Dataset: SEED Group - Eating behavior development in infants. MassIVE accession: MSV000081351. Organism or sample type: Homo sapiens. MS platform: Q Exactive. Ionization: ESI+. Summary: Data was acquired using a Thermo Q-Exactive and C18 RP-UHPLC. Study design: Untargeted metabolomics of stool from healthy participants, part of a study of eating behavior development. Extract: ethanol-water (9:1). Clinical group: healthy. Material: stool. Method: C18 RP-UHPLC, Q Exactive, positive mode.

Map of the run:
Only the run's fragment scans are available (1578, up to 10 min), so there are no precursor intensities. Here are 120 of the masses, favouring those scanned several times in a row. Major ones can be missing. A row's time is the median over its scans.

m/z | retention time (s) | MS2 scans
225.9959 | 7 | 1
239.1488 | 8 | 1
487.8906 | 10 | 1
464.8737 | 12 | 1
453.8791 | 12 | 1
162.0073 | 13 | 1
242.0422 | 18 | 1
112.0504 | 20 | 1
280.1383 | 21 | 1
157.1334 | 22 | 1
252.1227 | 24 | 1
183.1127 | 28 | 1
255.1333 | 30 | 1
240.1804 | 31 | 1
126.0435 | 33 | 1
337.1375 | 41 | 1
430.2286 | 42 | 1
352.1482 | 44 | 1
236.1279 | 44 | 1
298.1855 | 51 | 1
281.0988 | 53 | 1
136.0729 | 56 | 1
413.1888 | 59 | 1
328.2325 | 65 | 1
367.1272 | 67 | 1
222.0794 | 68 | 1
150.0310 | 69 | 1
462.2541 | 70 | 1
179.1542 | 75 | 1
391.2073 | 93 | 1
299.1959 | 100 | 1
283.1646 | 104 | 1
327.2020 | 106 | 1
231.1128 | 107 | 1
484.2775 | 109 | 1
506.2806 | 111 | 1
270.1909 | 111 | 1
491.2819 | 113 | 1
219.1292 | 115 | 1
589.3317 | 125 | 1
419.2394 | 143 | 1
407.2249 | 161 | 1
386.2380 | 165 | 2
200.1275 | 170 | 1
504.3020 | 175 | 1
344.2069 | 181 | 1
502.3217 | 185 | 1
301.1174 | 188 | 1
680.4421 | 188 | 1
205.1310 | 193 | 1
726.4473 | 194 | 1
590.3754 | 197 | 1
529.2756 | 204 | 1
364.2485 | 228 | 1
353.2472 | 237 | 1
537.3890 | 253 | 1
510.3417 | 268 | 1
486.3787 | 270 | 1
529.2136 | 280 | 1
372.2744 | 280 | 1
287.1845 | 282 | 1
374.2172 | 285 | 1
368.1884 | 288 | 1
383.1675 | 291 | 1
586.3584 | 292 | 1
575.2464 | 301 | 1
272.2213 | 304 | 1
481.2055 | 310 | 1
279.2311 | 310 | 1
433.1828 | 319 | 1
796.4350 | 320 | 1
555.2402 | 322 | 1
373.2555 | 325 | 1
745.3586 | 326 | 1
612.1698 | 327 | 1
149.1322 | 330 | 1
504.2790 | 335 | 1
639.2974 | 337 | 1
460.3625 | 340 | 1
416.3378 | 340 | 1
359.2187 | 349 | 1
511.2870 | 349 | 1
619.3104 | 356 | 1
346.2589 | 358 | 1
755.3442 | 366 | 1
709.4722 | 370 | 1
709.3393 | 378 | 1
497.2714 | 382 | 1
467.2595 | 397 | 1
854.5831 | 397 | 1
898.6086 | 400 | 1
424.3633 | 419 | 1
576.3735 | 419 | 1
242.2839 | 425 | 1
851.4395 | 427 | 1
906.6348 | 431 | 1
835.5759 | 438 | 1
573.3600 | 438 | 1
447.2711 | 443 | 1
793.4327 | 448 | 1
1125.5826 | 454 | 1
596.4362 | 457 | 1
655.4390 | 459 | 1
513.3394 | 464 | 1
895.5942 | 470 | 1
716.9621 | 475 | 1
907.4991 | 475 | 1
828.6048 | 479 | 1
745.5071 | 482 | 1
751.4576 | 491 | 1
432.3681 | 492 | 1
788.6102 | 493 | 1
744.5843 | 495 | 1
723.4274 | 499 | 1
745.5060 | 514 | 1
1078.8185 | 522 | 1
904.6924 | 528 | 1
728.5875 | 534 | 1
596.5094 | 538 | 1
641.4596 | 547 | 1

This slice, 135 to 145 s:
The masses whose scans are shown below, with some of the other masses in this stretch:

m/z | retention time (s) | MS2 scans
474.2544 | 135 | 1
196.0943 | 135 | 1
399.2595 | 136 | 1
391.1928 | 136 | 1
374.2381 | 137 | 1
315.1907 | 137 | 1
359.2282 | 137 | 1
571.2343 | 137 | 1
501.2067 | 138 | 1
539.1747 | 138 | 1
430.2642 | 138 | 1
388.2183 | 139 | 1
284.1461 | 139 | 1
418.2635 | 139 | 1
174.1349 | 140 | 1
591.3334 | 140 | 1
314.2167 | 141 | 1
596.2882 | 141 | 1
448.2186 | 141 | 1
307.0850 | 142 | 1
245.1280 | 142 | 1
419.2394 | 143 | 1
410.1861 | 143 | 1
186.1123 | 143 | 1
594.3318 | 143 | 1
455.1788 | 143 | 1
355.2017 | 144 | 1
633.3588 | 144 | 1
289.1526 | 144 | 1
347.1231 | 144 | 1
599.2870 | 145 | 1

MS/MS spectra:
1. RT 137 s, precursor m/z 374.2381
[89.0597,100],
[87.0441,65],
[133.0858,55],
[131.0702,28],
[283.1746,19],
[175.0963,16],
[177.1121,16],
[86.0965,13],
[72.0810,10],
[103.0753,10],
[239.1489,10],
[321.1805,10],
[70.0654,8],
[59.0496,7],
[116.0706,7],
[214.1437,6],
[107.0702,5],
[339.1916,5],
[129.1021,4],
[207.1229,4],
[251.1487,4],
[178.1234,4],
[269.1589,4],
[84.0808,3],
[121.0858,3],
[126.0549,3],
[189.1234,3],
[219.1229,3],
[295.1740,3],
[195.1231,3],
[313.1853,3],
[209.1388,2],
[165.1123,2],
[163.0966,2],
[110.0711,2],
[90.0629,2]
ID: Fragment formulas: 283.1746 C12H27O7+, 177.1121 C8H17O4+, 175.0963 C8H15O4+, 131.0702 C6H11O3+, 89.0597 C4H9O2+, 87.0441 C4H7O2+. Likely formula C15H32O9 ([M+NH4]+, ion C15H36NO9+). Class: Organooxygen compounds.
Chance of each structure for C15H32O9 [M+NH4]+: OCCOCCOCCOCCOCCOCCOCC(O)CO, p=0.16; not listed, p=0.84

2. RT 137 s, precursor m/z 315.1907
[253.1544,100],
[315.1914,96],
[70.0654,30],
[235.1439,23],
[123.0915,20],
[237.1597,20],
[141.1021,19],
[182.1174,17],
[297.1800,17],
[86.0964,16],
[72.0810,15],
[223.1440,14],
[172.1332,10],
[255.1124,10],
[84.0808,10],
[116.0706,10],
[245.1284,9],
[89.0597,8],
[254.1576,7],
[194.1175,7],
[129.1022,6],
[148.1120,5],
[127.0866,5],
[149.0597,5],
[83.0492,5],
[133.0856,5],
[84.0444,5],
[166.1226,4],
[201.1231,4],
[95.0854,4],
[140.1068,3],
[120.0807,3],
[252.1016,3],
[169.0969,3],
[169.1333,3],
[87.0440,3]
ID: Fragment formulas: 253.1544 C13H21N2O3+, 235.1439 C13H19N2O2+, 70.0654 C4H8N+. Tentative composition C15H27N2O5+.

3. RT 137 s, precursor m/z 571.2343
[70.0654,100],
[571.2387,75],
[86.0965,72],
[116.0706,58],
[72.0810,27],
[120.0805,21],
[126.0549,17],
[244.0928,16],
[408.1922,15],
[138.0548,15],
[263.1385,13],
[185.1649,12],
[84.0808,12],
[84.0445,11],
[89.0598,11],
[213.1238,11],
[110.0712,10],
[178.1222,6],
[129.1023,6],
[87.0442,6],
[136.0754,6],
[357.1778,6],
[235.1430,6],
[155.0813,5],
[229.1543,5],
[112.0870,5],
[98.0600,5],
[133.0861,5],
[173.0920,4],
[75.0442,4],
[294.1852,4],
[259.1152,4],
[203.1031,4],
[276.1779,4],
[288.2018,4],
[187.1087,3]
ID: Small ions: 120.0805 C8H10N+, 116.0706 C5H10NO2+, 86.0965 C5H12N+, 72.0810 C4H10N+, 70.0654 C4H8N+.

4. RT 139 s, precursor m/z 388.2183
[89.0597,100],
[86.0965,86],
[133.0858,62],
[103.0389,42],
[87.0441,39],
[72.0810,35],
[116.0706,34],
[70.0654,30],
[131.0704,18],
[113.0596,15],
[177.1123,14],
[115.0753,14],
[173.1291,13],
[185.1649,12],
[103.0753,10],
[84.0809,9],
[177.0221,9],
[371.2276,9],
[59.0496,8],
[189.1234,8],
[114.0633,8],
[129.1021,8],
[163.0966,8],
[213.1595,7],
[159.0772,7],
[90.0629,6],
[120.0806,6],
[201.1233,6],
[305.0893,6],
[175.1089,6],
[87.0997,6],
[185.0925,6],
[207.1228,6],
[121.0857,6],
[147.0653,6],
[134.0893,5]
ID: Candidate ion formulas, none certain: C16H30N5O6+ 0.33. Small ions: 103.0389 C4H7O3+, 89.0597 C4H9O2+, 87.0441 C4H7O2+, 86.0965 C5H12N+, 72.0810 C4H10N+.

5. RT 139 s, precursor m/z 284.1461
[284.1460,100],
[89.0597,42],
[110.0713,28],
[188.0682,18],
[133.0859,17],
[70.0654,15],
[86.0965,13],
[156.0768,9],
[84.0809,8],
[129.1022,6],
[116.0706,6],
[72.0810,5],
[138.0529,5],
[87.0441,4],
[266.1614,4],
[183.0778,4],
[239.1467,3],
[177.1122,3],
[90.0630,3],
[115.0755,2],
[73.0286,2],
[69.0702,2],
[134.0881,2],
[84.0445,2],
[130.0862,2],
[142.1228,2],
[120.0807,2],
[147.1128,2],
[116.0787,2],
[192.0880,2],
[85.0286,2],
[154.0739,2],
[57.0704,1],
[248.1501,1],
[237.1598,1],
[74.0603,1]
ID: Tentative composition C12H23NNaO5+. Another ion of the same compound would help confirm this.

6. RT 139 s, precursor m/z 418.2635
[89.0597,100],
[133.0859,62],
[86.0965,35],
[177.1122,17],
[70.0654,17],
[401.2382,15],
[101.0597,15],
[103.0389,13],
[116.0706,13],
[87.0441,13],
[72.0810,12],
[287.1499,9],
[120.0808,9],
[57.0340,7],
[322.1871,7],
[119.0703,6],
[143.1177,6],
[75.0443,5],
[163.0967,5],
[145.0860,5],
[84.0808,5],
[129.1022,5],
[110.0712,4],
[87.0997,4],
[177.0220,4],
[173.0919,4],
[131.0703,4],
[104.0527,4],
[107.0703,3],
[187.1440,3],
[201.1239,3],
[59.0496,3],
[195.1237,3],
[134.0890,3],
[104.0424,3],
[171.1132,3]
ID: The ion is C17H40NO10+.

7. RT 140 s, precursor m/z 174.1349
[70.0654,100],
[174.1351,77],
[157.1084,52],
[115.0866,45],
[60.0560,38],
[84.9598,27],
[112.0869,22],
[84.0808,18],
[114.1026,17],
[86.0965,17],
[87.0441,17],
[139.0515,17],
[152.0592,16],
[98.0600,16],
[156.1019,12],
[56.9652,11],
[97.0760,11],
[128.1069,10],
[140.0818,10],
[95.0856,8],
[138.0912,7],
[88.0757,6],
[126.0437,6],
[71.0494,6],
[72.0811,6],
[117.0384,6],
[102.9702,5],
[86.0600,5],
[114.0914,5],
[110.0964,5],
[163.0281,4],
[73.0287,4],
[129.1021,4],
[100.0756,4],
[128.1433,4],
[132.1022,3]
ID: Fragments: 157.1084 C6H13N4O+, 115.0866 C5H11N2O+, 114.1026 C5H12N3+, 112.0869 C5H10N3+, 97.0760 C5H9N2+, 70.0654 C4H8N+. Likely formula C6H15N5O ([M+H]+, ion C6H16N5O+).
Chance of each structure for C6H15N5O [M+H]+: 2-amino-5-carbamimidamidopentanimidic acid, N=C(N)NCCCC(N)C(N)=O, p=0.25; not listed, p=0.75

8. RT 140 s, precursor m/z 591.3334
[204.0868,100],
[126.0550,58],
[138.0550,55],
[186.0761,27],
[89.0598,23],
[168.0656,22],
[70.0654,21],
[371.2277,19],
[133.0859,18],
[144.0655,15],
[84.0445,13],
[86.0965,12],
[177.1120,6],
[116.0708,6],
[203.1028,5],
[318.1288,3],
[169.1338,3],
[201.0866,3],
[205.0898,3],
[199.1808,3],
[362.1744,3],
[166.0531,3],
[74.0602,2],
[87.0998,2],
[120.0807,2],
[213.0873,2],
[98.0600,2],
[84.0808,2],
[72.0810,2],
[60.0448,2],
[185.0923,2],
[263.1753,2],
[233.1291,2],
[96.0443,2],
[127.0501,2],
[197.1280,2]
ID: Likely formula C24H47NO14 ([M+NH4]+, ion C24H51N2O14+). Class: Organooxygen compounds.
Chance of each structure for C24H47NO14 [M+NH4]+: CC(=O)NC1C(OCCOCCOCCOCCOCCOCCOCCOCCO)OC(CO)C(O)C1O (in silico), p=0.16; not listed, p=0.84

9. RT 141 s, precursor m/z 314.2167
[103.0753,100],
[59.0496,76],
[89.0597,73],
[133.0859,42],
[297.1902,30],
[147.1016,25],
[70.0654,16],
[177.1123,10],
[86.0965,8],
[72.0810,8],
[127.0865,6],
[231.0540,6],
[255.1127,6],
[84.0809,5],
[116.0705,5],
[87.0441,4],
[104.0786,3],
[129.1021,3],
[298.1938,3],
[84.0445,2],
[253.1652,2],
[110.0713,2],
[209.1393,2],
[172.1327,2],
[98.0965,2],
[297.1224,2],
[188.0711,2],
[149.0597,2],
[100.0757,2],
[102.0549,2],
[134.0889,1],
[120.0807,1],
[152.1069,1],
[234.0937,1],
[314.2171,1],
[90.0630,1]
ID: Assigned ions: 103.0753 C5H11O2+, 89.0597 C4H9O2+, 59.0496 C3H7O+. Likely hexaethylene glycol monomethyl ether, COCCOCCOCCOCCOCCOCCO (C13H28O7, [M+NH4]+). Class: Organooxygen compounds.
Chance of each structure for C13H28O7 [M+NH4]+: hexaethylene glycol monomethyl ether, COCCOCCOCCOCCOCCOCCO, p=0.77; not listed, p=0.23

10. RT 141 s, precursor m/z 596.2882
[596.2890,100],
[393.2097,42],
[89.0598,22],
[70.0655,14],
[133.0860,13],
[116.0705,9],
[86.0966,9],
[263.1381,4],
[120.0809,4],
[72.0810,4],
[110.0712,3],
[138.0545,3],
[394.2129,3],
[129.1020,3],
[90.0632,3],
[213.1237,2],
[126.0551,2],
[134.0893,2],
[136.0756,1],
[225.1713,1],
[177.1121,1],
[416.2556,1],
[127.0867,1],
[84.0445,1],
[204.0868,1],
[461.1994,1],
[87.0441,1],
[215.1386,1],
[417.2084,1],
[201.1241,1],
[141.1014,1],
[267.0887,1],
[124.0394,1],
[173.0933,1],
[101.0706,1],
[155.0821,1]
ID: Comes out with scan 8, and the two masses fit one molecule, C24H47NO14, as [M+NH4]+ there and [M+Na]+ here. So this ion is probably C24H47NNaO14+.

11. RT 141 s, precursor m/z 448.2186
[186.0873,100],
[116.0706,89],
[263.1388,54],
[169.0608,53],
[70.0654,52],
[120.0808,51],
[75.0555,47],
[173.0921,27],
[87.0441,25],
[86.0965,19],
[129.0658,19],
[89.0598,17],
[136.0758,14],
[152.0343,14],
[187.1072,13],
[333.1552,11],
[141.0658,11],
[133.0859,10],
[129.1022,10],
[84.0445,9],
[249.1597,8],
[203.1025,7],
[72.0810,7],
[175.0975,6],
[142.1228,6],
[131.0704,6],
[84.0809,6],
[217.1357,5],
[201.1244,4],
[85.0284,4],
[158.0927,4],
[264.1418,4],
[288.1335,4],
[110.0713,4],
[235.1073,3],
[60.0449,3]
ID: Likely formula C21H29N5O6 ([M+H]+, ion C21H30N5O6+). Class: Carboxylic acids and derivatives.
Chance of each structure for C21H29N5O6 [M+H]+: NCC(=O)NC(CCC(N)=O)C(=O)NC(Cc1ccccc1)C(=O)N1CCCC1C(=O)O (in silico), p=0.25; not listed, p=0.75

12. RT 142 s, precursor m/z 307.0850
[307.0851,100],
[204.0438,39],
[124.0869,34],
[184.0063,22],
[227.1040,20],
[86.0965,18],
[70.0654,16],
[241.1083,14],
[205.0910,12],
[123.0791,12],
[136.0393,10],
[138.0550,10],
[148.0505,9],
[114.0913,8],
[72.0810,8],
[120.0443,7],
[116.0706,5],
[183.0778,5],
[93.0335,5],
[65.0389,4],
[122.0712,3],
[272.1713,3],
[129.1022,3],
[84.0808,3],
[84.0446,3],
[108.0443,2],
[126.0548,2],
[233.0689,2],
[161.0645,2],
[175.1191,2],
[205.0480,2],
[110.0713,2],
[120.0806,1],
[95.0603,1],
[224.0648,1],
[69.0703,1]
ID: Fragments: 204.0438 C6H10N3O3S+, 184.0063 C7H6NO3S+, 124.0869 C6H10N3+. Tentatively Cc1cc(C)nc(NS(=O)(=O)c2ccc(NC=O)cc2)n1 (C13H14N4O3S, [M+H]+). Class: Benzene and substituted derivatives.
Chance of each structure for C13H14N4O3S [M+H]+: Cc1cc(C)nc(NS(=O)(=O)c2ccc(NC=O)cc2)n1, p=0.69; not listed, p=0.31

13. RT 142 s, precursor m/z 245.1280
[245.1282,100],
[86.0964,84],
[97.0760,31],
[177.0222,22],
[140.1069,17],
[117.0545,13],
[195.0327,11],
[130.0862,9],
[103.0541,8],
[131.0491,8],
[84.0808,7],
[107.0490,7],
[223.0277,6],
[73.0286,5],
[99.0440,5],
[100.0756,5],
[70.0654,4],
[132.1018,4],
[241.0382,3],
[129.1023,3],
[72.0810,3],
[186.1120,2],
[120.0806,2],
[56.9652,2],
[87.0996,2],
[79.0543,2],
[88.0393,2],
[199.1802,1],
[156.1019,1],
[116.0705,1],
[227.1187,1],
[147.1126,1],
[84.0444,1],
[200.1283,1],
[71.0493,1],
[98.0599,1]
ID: Likely formula C14H16N2O2 ([M+H]+, ion C14H17N2O2+).

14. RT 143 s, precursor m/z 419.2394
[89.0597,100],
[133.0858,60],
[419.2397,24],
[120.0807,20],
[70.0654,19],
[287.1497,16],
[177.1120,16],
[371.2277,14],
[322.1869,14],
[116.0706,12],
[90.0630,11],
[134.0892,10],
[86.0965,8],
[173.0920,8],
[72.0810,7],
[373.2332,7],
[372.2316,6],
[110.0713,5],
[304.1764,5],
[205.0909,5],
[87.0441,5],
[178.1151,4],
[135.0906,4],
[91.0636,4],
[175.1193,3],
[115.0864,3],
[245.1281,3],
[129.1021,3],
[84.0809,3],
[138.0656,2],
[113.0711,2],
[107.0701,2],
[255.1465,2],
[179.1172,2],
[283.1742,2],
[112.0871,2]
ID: Candidate ion formulas, none certain: C19H35N2O8+ 0.34; C20H31N6O4+ 0.09. Small ions: 120.0807 C8H10N+, 116.0706 C5H10NO2+, 89.0597 C4H9O2+, 86.0965 C5H12N+, 70.0654 C4H8N+.

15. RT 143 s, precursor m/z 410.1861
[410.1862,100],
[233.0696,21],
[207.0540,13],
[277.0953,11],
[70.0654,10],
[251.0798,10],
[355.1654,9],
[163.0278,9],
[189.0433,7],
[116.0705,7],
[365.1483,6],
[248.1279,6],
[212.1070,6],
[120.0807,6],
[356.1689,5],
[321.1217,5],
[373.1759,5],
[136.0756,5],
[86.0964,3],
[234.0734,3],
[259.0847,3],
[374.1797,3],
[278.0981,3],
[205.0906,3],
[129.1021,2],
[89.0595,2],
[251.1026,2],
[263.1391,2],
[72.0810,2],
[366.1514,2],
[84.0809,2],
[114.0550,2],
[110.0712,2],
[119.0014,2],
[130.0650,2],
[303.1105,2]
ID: Small ions: 136.0756 C8H10NO+, 120.0807 C8H10N+, 116.0705 C5H10NO2+, 86.0964 C5H12N+, 70.0654 C4H8N+.

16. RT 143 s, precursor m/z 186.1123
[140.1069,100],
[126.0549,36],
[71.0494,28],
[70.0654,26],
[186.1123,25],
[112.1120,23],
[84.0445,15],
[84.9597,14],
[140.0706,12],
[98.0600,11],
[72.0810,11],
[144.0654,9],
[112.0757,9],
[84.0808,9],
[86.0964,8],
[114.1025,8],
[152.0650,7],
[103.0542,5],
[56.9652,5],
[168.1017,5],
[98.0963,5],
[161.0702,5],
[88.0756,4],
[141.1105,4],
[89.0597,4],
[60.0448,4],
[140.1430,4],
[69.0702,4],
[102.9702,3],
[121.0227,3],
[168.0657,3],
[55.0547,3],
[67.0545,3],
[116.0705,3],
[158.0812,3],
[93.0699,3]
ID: Likely formula C9H15NO3 ([M+H]+, ion C9H16NO3+).

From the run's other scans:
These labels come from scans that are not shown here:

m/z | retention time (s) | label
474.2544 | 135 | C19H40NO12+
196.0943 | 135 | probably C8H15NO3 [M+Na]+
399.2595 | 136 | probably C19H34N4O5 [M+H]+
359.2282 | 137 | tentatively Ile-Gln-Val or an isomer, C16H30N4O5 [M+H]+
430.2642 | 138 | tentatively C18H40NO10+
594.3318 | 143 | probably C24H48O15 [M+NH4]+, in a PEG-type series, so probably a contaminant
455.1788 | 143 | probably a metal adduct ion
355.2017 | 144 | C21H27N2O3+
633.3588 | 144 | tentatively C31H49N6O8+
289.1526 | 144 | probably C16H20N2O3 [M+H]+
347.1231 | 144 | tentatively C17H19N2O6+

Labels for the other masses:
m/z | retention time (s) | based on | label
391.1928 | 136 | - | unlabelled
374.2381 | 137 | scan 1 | probably C15H32O9 [M+NH4]+, in a PEG-type series, so probably a contaminant
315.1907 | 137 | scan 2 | tentatively C15H27N2O5+
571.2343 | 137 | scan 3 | unlabelled
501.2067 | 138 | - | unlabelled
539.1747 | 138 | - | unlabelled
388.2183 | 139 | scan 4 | unlabelled
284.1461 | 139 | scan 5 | tentatively C12H23NNaO5+
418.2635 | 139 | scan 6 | C17H40NO10+, in a PEG-type series, so probably a contaminant
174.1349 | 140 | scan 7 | probably C6H15N5O [M+H]+
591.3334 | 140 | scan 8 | probably C24H47NO14 [M+NH4]+
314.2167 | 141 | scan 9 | likely hexaethylene glycol monomethyl ether, C13H28O7 [M+NH4]+, usually a lab contaminant
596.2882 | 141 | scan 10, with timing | probably [M+Na]+ of the molecule that gives 591.3334 (C24H47NO14)
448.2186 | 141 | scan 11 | probably C21H29N5O6 [M+H]+
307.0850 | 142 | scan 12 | tentatively Cc1cc(C)nc(NS(=O)(=O)c2ccc(NC=O)cc2)n1, C13H14N4O3S [M+H]+
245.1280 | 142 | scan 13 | probably C14H16N2O2 [M+H]+
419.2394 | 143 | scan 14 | unlabelled
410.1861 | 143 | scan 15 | unlabelled
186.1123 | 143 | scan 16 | probably C9H15NO3 [M+H]+
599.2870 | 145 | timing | probably [M+Na]+ of the molecule that gives 594.3318 (C24H48O15), in a PEG-type series, so probably a contaminant

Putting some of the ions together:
- At 140 s, 2 masses probably come from one molecule, C24H47NO14: 591.3334 [M+NH4]+ and 596.2882 [M+Na]+.
- At 143 s, 2 masses probably come from one molecule, C24H48O15, in a PEG-type series, so probably a contaminant: 594.3318 [M+NH4]+ and 599.2870 [M+Na]+.